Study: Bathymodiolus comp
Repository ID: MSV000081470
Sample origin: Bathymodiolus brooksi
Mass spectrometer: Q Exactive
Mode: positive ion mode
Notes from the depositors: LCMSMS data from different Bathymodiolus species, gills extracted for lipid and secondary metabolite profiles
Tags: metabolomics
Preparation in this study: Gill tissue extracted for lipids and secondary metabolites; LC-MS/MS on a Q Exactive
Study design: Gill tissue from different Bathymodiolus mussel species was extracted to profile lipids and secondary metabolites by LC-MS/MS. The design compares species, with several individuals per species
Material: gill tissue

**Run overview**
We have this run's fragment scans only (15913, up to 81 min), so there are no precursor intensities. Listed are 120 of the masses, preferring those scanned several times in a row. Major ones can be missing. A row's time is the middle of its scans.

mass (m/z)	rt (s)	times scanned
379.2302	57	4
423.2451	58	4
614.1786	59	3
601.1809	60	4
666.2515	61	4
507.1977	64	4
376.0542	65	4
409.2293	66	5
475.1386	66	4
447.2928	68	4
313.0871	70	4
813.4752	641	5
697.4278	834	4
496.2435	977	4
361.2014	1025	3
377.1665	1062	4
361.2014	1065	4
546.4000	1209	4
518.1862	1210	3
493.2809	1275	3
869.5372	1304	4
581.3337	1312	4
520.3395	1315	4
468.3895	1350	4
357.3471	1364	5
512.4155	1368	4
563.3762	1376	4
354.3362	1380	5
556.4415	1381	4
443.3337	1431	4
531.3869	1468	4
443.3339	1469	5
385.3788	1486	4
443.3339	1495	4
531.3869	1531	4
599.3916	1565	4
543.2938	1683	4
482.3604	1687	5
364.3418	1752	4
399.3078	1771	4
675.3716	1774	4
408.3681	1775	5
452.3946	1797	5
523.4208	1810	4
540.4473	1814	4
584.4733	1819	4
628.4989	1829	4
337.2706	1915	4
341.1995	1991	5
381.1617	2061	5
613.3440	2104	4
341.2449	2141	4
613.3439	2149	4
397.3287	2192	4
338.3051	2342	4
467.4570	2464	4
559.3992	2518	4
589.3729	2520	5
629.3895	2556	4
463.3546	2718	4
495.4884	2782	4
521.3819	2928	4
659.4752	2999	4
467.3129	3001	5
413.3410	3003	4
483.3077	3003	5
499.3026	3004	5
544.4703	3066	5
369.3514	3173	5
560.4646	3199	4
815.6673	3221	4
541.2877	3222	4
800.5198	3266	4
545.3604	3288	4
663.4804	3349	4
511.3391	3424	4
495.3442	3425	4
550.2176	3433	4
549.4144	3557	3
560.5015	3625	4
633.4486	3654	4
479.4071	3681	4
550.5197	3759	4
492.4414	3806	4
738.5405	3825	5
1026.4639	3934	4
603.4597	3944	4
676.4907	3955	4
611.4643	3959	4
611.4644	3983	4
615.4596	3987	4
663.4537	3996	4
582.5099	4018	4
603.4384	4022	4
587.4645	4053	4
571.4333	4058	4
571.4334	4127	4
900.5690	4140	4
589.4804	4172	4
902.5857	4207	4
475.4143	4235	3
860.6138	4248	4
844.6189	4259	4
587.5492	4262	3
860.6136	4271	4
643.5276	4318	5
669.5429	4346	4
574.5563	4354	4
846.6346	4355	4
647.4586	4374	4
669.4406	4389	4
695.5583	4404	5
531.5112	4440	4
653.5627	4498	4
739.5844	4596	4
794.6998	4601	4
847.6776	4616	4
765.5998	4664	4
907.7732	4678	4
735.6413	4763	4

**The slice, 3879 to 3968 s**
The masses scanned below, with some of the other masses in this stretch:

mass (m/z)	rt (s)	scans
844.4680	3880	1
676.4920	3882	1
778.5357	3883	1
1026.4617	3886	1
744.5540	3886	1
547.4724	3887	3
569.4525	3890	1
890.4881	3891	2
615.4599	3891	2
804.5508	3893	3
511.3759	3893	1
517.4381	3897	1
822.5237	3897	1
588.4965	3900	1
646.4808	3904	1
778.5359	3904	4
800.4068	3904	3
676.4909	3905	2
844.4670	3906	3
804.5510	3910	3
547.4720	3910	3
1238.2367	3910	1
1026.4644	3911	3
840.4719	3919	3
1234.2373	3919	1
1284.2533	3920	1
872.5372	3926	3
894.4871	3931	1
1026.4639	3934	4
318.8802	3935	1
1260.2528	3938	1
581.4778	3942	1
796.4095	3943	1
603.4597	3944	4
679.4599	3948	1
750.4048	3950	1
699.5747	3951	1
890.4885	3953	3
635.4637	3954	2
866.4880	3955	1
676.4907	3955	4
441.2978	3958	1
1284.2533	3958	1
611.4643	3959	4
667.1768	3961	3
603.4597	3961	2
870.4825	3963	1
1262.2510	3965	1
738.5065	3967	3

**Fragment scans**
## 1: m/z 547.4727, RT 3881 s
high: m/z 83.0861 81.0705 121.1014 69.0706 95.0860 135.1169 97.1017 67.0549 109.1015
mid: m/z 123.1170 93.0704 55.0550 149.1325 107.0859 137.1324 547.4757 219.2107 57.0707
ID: Ion C35H63O4+, likely [M+H-H2O]+ of C35H64O5; structure open. Class: Glycerolipids.
Peak formulas, by exact mass: 547.4757: C35H63O4+ precursor; 219.2107: C16H27+; 149.1325: C11H17+; 137.1324: C10H17+; 135.1169: C10H15+; 123.1170: C9H15+; 121.1014: C9H13+; 109.1015: C8H13+; 107.0859: C8H11+; 97.1017: C7H13+; 95.0860: C7H11+; 93.0704: C7H9+; 83.0861: C6H11+; 81.0705: C6H9+; 69.0706: C5H9+; 67.0549: C5H7+; 57.0707: C4H9+; 55.0550: C4H7+

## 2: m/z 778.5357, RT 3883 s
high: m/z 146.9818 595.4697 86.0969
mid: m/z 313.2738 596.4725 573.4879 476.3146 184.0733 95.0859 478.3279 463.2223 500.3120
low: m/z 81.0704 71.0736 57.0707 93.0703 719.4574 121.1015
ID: Ion C42H78NNaO8P+, likely [M+Na]+ of C42H78NO8P; structure open. Class: Glycerophospholipids.
Peak formulas, by exact mass: 500.3120: C24H48NNaO6P+; 478.3279: C22H50NNaO6P+; 476.3146: C24H47NO6P+; 463.2223: C23H37NaO6P+; 313.2738: C19H37O3+; 146.9818: C2H5NaO4P+; 95.0859: C7H11+; 93.0703: C7H9+; 86.0969: C5H12N+; 81.0704: C6H9+; 57.0707: C4H9+

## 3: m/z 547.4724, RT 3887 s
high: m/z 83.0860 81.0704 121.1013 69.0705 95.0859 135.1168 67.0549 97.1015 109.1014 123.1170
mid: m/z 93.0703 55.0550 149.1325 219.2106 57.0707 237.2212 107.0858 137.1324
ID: Ion C35H63O4+, likely [M+H-H2O]+ of C35H64O5; structure open. Class: Glycerolipids.
Peak formulas, by exact mass: 237.2212: C16H29O+; 219.2106: C16H27+; 149.1325: C11H17+; 137.1324: C10H17+; 135.1168: C10H15+; 123.1170: C9H15+; 121.1013: C9H13+; 109.1014: C8H13+; 107.0858: C8H11+; 97.1015: C7H13+; 95.0859: C7H11+; 93.0703: C7H9+; 83.0860: C6H11+; 81.0704: C6H9+; 69.0705: C5H9+; 67.0549: C5H7+; 57.0707: C4H9+; 55.0550: C4H7+

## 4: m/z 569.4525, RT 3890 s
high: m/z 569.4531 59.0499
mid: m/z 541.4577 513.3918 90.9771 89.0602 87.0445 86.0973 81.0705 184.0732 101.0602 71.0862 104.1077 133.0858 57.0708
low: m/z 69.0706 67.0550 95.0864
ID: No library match. No confident formula. Neutral losses: C4H8 to 513.3918. Low-mass fragments fit 104.1077 C5H14NO+, 101.0602 C5H9O2+, 89.0602 C4H9O2+, 87.0445 C4H7O2+, 81.0705 C6H9+, 71.0862 C5H11+, 69.0706 C5H9+.

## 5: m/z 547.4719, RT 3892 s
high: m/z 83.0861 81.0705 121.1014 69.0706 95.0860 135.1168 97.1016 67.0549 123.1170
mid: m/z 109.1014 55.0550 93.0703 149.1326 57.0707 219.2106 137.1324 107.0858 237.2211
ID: Ion C35H63O4+, likely [M+H-H2O]+ of C35H64O5; structure open. Class: Glycerolipids.
Peak formulas, by exact mass: 237.2211: C16H29O+; 219.2106: C16H27+; 149.1326: C11H17+; 137.1324: C10H17+; 135.1168: C10H15+; 123.1170: C9H15+; 121.1014: C9H13+; 109.1014: C8H13+; 107.0858: C8H11+; 97.1016: C7H13+; 95.0860: C7H11+; 93.0703: C7H9+; 83.0861: C6H11+; 81.0705: C6H9+; 69.0706: C5H9+; 67.0549: C5H7+; 57.0707: C4H9+; 55.0550: C4H7+

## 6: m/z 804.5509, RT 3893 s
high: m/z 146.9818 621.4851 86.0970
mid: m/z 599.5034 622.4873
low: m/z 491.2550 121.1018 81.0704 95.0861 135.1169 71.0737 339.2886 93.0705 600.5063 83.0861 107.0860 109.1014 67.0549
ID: Ion C44H80NNaO8P+, likely [M+Na]+ of C44H80NO8P; structure open. Class: Glycerophospholipids.
Peak formulas, by exact mass: 599.5034: C37H68NaO4+; 146.9818: C2H5NaO4P+; 86.0970: C5H12N+

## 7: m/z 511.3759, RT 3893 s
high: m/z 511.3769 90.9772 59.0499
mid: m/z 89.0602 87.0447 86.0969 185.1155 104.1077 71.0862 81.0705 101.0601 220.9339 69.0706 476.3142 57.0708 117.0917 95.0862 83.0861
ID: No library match. No confident formula. Low-mass fragments fit 117.0917 C6H13O2+, 104.1077 C5H14NO+, 101.0601 C5H9O2+, 95.0862 C7H11+, 89.0602 C4H9O2+, 87.0447 C4H7O2+, 86.0969 C5H12N+, 83.0861 C6H11+, 81.0705 C6H9+, 71.0862 C5H11+, 69.0706 C5H9+.

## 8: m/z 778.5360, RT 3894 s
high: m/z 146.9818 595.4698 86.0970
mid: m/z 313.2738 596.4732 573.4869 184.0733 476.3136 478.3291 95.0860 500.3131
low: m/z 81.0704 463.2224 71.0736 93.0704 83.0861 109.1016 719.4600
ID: Ion C42H78NNaO8P+, likely [M+Na]+ of C42H78NO8P; structure open. Class: Glycerophospholipids.
Peak formulas, by exact mass: 573.4869: C35H66NaO4+; 500.3131: C24H48NNaO6P+; 478.3291: C22H50NNaO6P+; 476.3136: C22H48NNaO6P+; 463.2224: C23H37NaO6P+; 313.2738: C19H37O3+; 146.9818: C2H5NaO4P+; 95.0860: C7H11+; 93.0704: C7H9+; 86.0970: C5H12N+; 81.0704: C6H9+

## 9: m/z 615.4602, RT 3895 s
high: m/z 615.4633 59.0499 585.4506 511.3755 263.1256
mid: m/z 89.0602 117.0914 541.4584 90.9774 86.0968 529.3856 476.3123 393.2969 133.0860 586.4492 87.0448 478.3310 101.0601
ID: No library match. No confident formula. Neutral losses: CH2O to 585.4506. Low-mass fragments fit 133.0860 C6H13O3+, 117.0914 C6H13O2+, 101.0601 C5H9O2+, 89.0602 C4H9O2+, 87.0448 C4H7O2+, 86.0968 C5H12N+.

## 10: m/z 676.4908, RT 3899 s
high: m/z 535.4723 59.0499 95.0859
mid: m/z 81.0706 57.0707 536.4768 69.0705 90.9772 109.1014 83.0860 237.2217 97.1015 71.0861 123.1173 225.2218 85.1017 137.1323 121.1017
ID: The ion is C36H71NO8P+.
Peak formulas, by exact mass: 535.4723: C34H63O4+ (loss of C2H8NO4P); 237.2217: C16H29O+; 225.2218: C15H29O+; 137.1323: C10H17+; 123.1173: C9H15+; 121.1017: C9H13+; 109.1014: C8H13+; 97.1015: C7H13+; 95.0859: C7H11+; 85.1017: C6H13+; 83.0860: C6H11+; 81.0706: C6H9+; 71.0861: C5H11+; 69.0705: C5H9+; 59.0499: C3H7O+; 57.0707: C4H9+

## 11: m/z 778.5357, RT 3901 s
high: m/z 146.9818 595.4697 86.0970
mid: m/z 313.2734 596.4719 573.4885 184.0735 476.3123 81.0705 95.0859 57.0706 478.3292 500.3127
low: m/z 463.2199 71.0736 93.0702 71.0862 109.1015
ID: Ion C42H78NNaO8P+, likely [M+Na]+ of C42H78NO8P; structure open.
Peak formulas, by exact mass: 500.3127: C24H48NNaO6P+; 478.3292: C22H50NNaO6P+; 476.3123: C22H48NNaO6P+; 146.9818: C2H5NaO4P+; 95.0859: C7H11+; 93.0702: C7H9+; 86.0970: C5H12N+; 81.0705: C6H9+; 57.0706: C4H9+

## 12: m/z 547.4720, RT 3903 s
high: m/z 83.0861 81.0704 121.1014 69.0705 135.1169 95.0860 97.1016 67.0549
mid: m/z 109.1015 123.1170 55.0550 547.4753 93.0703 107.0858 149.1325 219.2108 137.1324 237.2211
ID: Ion C35H63O4+, likely [M+H-H2O]+ of C35H64O5; structure open. Class: Glycerolipids.
Peak formulas, by exact mass: 547.4753: C35H63O4+ precursor; 237.2211: C16H29O+; 219.2108: C16H27+; 149.1325: C11H17+; 137.1324: C10H17+; 135.1169: C10H15+; 123.1170: C9H15+; 121.1014: C9H13+; 109.1015: C8H13+; 107.0858: C8H11+; 97.1016: C7H13+; 95.0860: C7H11+; 93.0703: C7H9+; 83.0861: C6H11+; 81.0704: C6H9+; 69.0705: C5H9+; 67.0549: C5H7+; 55.0550: C4H7+

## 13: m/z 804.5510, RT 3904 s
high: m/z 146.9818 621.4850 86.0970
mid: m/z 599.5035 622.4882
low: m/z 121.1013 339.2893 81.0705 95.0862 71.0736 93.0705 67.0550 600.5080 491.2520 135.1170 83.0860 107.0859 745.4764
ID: Ion C44H80NNaO8P+, likely [M+Na]+ of C44H80NO8P; structure open.
Peak formulas, by exact mass: 146.9818: C2H5NaO4P+; 121.1013: C9H13+; 95.0862: C7H11+; 86.0970: C5H12N+; 81.0705: C6H9+

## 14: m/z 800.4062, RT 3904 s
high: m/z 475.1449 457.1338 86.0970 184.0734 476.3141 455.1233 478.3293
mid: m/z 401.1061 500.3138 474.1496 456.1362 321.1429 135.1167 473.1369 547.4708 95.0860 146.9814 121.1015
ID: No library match. No confident formula. Low-mass fragments fit 121.1015 C9H13+, 95.0860 C7H11+, 86.0970 C5H12N+.

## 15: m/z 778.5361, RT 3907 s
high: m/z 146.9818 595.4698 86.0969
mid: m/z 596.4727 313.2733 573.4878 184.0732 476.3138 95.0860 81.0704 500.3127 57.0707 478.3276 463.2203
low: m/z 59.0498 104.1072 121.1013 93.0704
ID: Ion C42H78NNaO8P+, likely [M+Na]+ of C42H78NO8P; structure open. Class: Glycerophospholipids.
Peak formulas, by exact mass: 573.4878: C35H66NaO4+; 500.3127: C24H48NNaO6P+; 478.3276: C22H50NNaO6P+; 146.9818: C2H5NaO4P+; 95.0860: C7H11+; 86.0969: C5H12N+; 81.0704: C6H9+; 59.0498: C3H7O+; 57.0707: C4H9+

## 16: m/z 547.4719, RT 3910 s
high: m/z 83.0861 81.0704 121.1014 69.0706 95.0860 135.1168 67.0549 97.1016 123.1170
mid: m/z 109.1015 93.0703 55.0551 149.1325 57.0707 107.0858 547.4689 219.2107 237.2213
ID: Ion C35H63O4+, likely [M+H-H2O]+ of C35H64O5; structure open. Class: Glycerolipids.
Peak formulas, by exact mass: 547.4689: C35H63O4+ precursor; 237.2213: C16H29O+; 219.2107: C16H27+; 149.1325: C11H17+; 135.1168: C10H15+; 123.1170: C9H15+; 121.1014: C9H13+; 109.1015: C8H13+; 107.0858: C8H11+; 97.1016: C7H13+; 95.0860: C7H11+; 93.0703: C7H9+; 83.0861: C6H11+; 81.0704: C6H9+; 69.0706: C5H9+; 67.0549: C5H7+; 57.0707: C4H9+; 55.0551: C4H7+

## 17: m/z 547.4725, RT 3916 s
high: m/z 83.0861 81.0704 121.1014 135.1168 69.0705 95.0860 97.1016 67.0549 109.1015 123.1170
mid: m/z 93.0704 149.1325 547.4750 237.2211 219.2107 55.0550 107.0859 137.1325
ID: Ion C35H63O4+, likely [M+H-H2O]+ of C35H64O5; structure open. Class: Glycerolipids.
Peak formulas, by exact mass: 547.4750: C35H63O4+ precursor; 237.2211: C16H29O+; 219.2107: C16H27+; 149.1325: C11H17+; 137.1325: C10H17+; 135.1168: C10H15+; 123.1170: C9H15+; 121.1014: C9H13+; 109.1015: C8H13+; 107.0859: C8H11+; 97.1016: C7H13+; 95.0860: C7H11+; 93.0704: C7H9+; 83.0861: C6H11+; 81.0704: C6H9+; 69.0705: C5H9+; 67.0549: C5H7+; 55.0550: C4H7+

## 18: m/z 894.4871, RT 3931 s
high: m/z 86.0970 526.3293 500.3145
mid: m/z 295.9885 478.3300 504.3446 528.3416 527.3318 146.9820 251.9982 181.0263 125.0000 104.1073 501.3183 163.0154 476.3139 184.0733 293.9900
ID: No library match. No confident formula. Low-mass fragments fit 104.1073 C5H14NO+, 86.0970 C5H12N+.

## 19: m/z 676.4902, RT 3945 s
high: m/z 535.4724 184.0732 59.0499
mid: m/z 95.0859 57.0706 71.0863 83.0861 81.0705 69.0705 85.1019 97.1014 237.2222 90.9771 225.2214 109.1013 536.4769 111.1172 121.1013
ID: The ion is C36H71NO8P+. Class: Glycerophospholipids.
Peak formulas, by exact mass: 535.4724: C34H63O4+ (loss of C2H8NO4P); 237.2222: C16H29O+; 225.2214: C15H29O+; 184.0732: C5H15NO4P+; 121.1013: C9H13+; 111.1172: C8H15+; 109.1013: C8H13+; 97.1014: C7H13+; 95.0859: C7H11+; 85.1019: C6H13+; 83.0861: C6H11+; 81.0705: C6H9+; 71.0863: C5H11+; 69.0705: C5H9+; 59.0499: C3H7O+; 57.0706: C4H9+

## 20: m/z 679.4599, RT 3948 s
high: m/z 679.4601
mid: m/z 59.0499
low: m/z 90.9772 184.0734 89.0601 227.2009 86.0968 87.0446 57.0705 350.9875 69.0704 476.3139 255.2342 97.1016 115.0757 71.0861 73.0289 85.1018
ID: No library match. No confident formula. Low-mass fragments fit 115.0757 C6H11O2+, 97.1016 C7H13+, 89.0601 C4H9O2+, 87.0446 C4H7O2+, 86.0968 C5H12N+, 85.1018 C6H13+, 73.0289 C3H5O2+, 71.0861 C5H11+, 69.0704 C5H9+, 57.0705 C4H9+.

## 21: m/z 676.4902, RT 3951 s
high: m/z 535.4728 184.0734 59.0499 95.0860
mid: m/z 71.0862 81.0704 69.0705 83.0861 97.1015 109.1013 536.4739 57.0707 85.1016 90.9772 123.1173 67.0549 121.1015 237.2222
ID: The ion is C36H71NO8P+. Class: Glycerophospholipids.
Peak formulas, by exact mass: 535.4728: C34H63O4+ (loss of C2H8NO4P); 237.2222: C16H29O+; 184.0734: C5H15NO4P+; 123.1173: C9H15+; 121.1015: C9H13+; 109.1013: C8H13+; 97.1015: C7H13+; 95.0860: C7H11+; 85.1016: C6H13+; 83.0861: C6H11+; 81.0704: C6H9+; 71.0862: C5H11+; 69.0705: C5H9+; 67.0549: C5H7+; 59.0499: C3H7O+; 57.0707: C4H9+

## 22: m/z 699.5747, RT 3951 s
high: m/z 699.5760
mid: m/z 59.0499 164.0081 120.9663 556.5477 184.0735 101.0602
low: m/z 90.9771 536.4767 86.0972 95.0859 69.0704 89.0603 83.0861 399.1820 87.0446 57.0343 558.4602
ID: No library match. No confident formula. Low-mass fragments fit 101.0602 C5H9O2+, 95.0859 C7H11+, 89.0603 C4H9O2+, 87.0446 C4H7O2+, 83.0861 C6H11+, 69.0704 C5H9+.

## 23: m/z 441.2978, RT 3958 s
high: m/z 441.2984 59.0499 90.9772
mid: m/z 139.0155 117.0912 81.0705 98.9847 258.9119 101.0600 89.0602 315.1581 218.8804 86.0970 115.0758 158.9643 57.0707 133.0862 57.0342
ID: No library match. No confident formula. Low-mass fragments fit 133.0862 C6H13O3+, 117.0912 C6H13O2+, 115.0758 C6H11O2+, 101.0600 C5H9O2+, 89.0602 C4H9O2+, 86.0970 C5H12N+, 81.0705 C6H9+.

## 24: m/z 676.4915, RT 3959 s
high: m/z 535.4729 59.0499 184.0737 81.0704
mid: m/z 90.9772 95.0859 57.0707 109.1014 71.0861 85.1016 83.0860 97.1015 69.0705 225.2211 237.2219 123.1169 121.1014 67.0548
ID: The ion is C36H71NO8P+. Class: Glycerophospholipids.
Peak formulas, by exact mass: 535.4729: C34H63O4+ (loss of C2H8NO4P); 237.2219: C16H29O+; 225.2211: C15H29O+; 184.0737: C5H15NO4P+; 123.1169: C9H15+; 121.1014: C9H13+; 109.1014: C8H13+; 97.1015: C7H13+; 95.0859: C7H11+; 85.1016: C6H13+; 83.0860: C6H11+; 81.0704: C6H9+; 71.0861: C5H11+; 69.0705: C5H9+; 67.0548: C5H7+; 59.0499: C3H7O+; 57.0707: C4H9+

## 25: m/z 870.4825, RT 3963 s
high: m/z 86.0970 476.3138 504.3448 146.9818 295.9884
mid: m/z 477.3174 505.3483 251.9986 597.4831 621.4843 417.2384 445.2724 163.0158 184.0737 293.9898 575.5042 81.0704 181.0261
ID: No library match. No confident formula. Low-mass fragments fit 86.0970 C5H12N+, 81.0704 C6H9+.

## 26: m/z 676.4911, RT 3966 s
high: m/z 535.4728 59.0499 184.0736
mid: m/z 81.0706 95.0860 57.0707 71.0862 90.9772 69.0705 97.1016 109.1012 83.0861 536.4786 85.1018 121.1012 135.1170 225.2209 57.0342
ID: The ion is C36H71NO8P+. Class: Glycerophospholipids.
Peak formulas, by exact mass: 535.4728: C34H63O4+ (loss of C2H8NO4P); 184.0736: C5H15NO4P+; 135.1170: C10H15+; 121.1012: C9H13+; 109.1012: C8H13+; 97.1016: C7H13+; 95.0860: C7H11+; 85.1018: C6H13+; 83.0861: C6H11+; 81.0706: C6H9+; 71.0862: C5H11+; 69.0705: C5H9+; 59.0499: C3H7O+; 57.0707: C4H9+; 57.0342: C3H5O+

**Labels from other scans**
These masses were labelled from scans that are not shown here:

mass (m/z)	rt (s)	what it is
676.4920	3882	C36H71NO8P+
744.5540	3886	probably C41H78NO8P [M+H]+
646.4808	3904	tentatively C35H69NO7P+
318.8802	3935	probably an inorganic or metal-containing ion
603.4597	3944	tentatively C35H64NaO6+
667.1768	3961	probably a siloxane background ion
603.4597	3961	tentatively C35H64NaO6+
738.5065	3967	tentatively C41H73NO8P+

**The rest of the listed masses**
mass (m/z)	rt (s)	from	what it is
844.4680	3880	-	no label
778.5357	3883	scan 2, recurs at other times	probably C42H78NO8P [M+Na]+ (perhaps background, or a peak's tail)
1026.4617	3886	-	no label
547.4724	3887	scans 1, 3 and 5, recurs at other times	probably C35H64O5 [M+H-H2O]+ (perhaps background, or a peak's tail)
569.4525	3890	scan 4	no label
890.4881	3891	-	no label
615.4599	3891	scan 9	no label
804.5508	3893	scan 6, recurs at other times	probably C44H80NO8P [M+Na]+ (perhaps background, or a peak's tail)
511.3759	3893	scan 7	no label
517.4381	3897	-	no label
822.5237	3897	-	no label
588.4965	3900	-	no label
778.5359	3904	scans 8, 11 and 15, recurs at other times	probably C42H78NO8P [M+Na]+ (perhaps background, or a peak's tail)
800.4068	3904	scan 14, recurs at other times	no label (perhaps background, or a peak's tail)
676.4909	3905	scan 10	C36H71NO8P+
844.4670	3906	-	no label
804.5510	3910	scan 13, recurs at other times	probably C44H80NO8P [M+Na]+ (perhaps background, or a peak's tail)
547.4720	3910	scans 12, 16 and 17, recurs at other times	probably C35H64O5 [M+H-H2O]+ (perhaps background, or a peak's tail)
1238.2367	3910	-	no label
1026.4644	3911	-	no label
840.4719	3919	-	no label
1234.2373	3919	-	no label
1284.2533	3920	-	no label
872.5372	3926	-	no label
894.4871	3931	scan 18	no label
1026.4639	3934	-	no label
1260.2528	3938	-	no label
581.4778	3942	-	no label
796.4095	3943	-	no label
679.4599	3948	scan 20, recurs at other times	no label (perhaps background, or a peak's tail)
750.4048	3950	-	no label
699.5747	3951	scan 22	no label
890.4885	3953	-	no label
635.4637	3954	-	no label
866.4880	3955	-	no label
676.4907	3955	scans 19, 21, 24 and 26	C36H71NO8P+
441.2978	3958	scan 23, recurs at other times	no label (perhaps background, or a peak's tail)
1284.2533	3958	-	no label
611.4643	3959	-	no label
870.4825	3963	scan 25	no label
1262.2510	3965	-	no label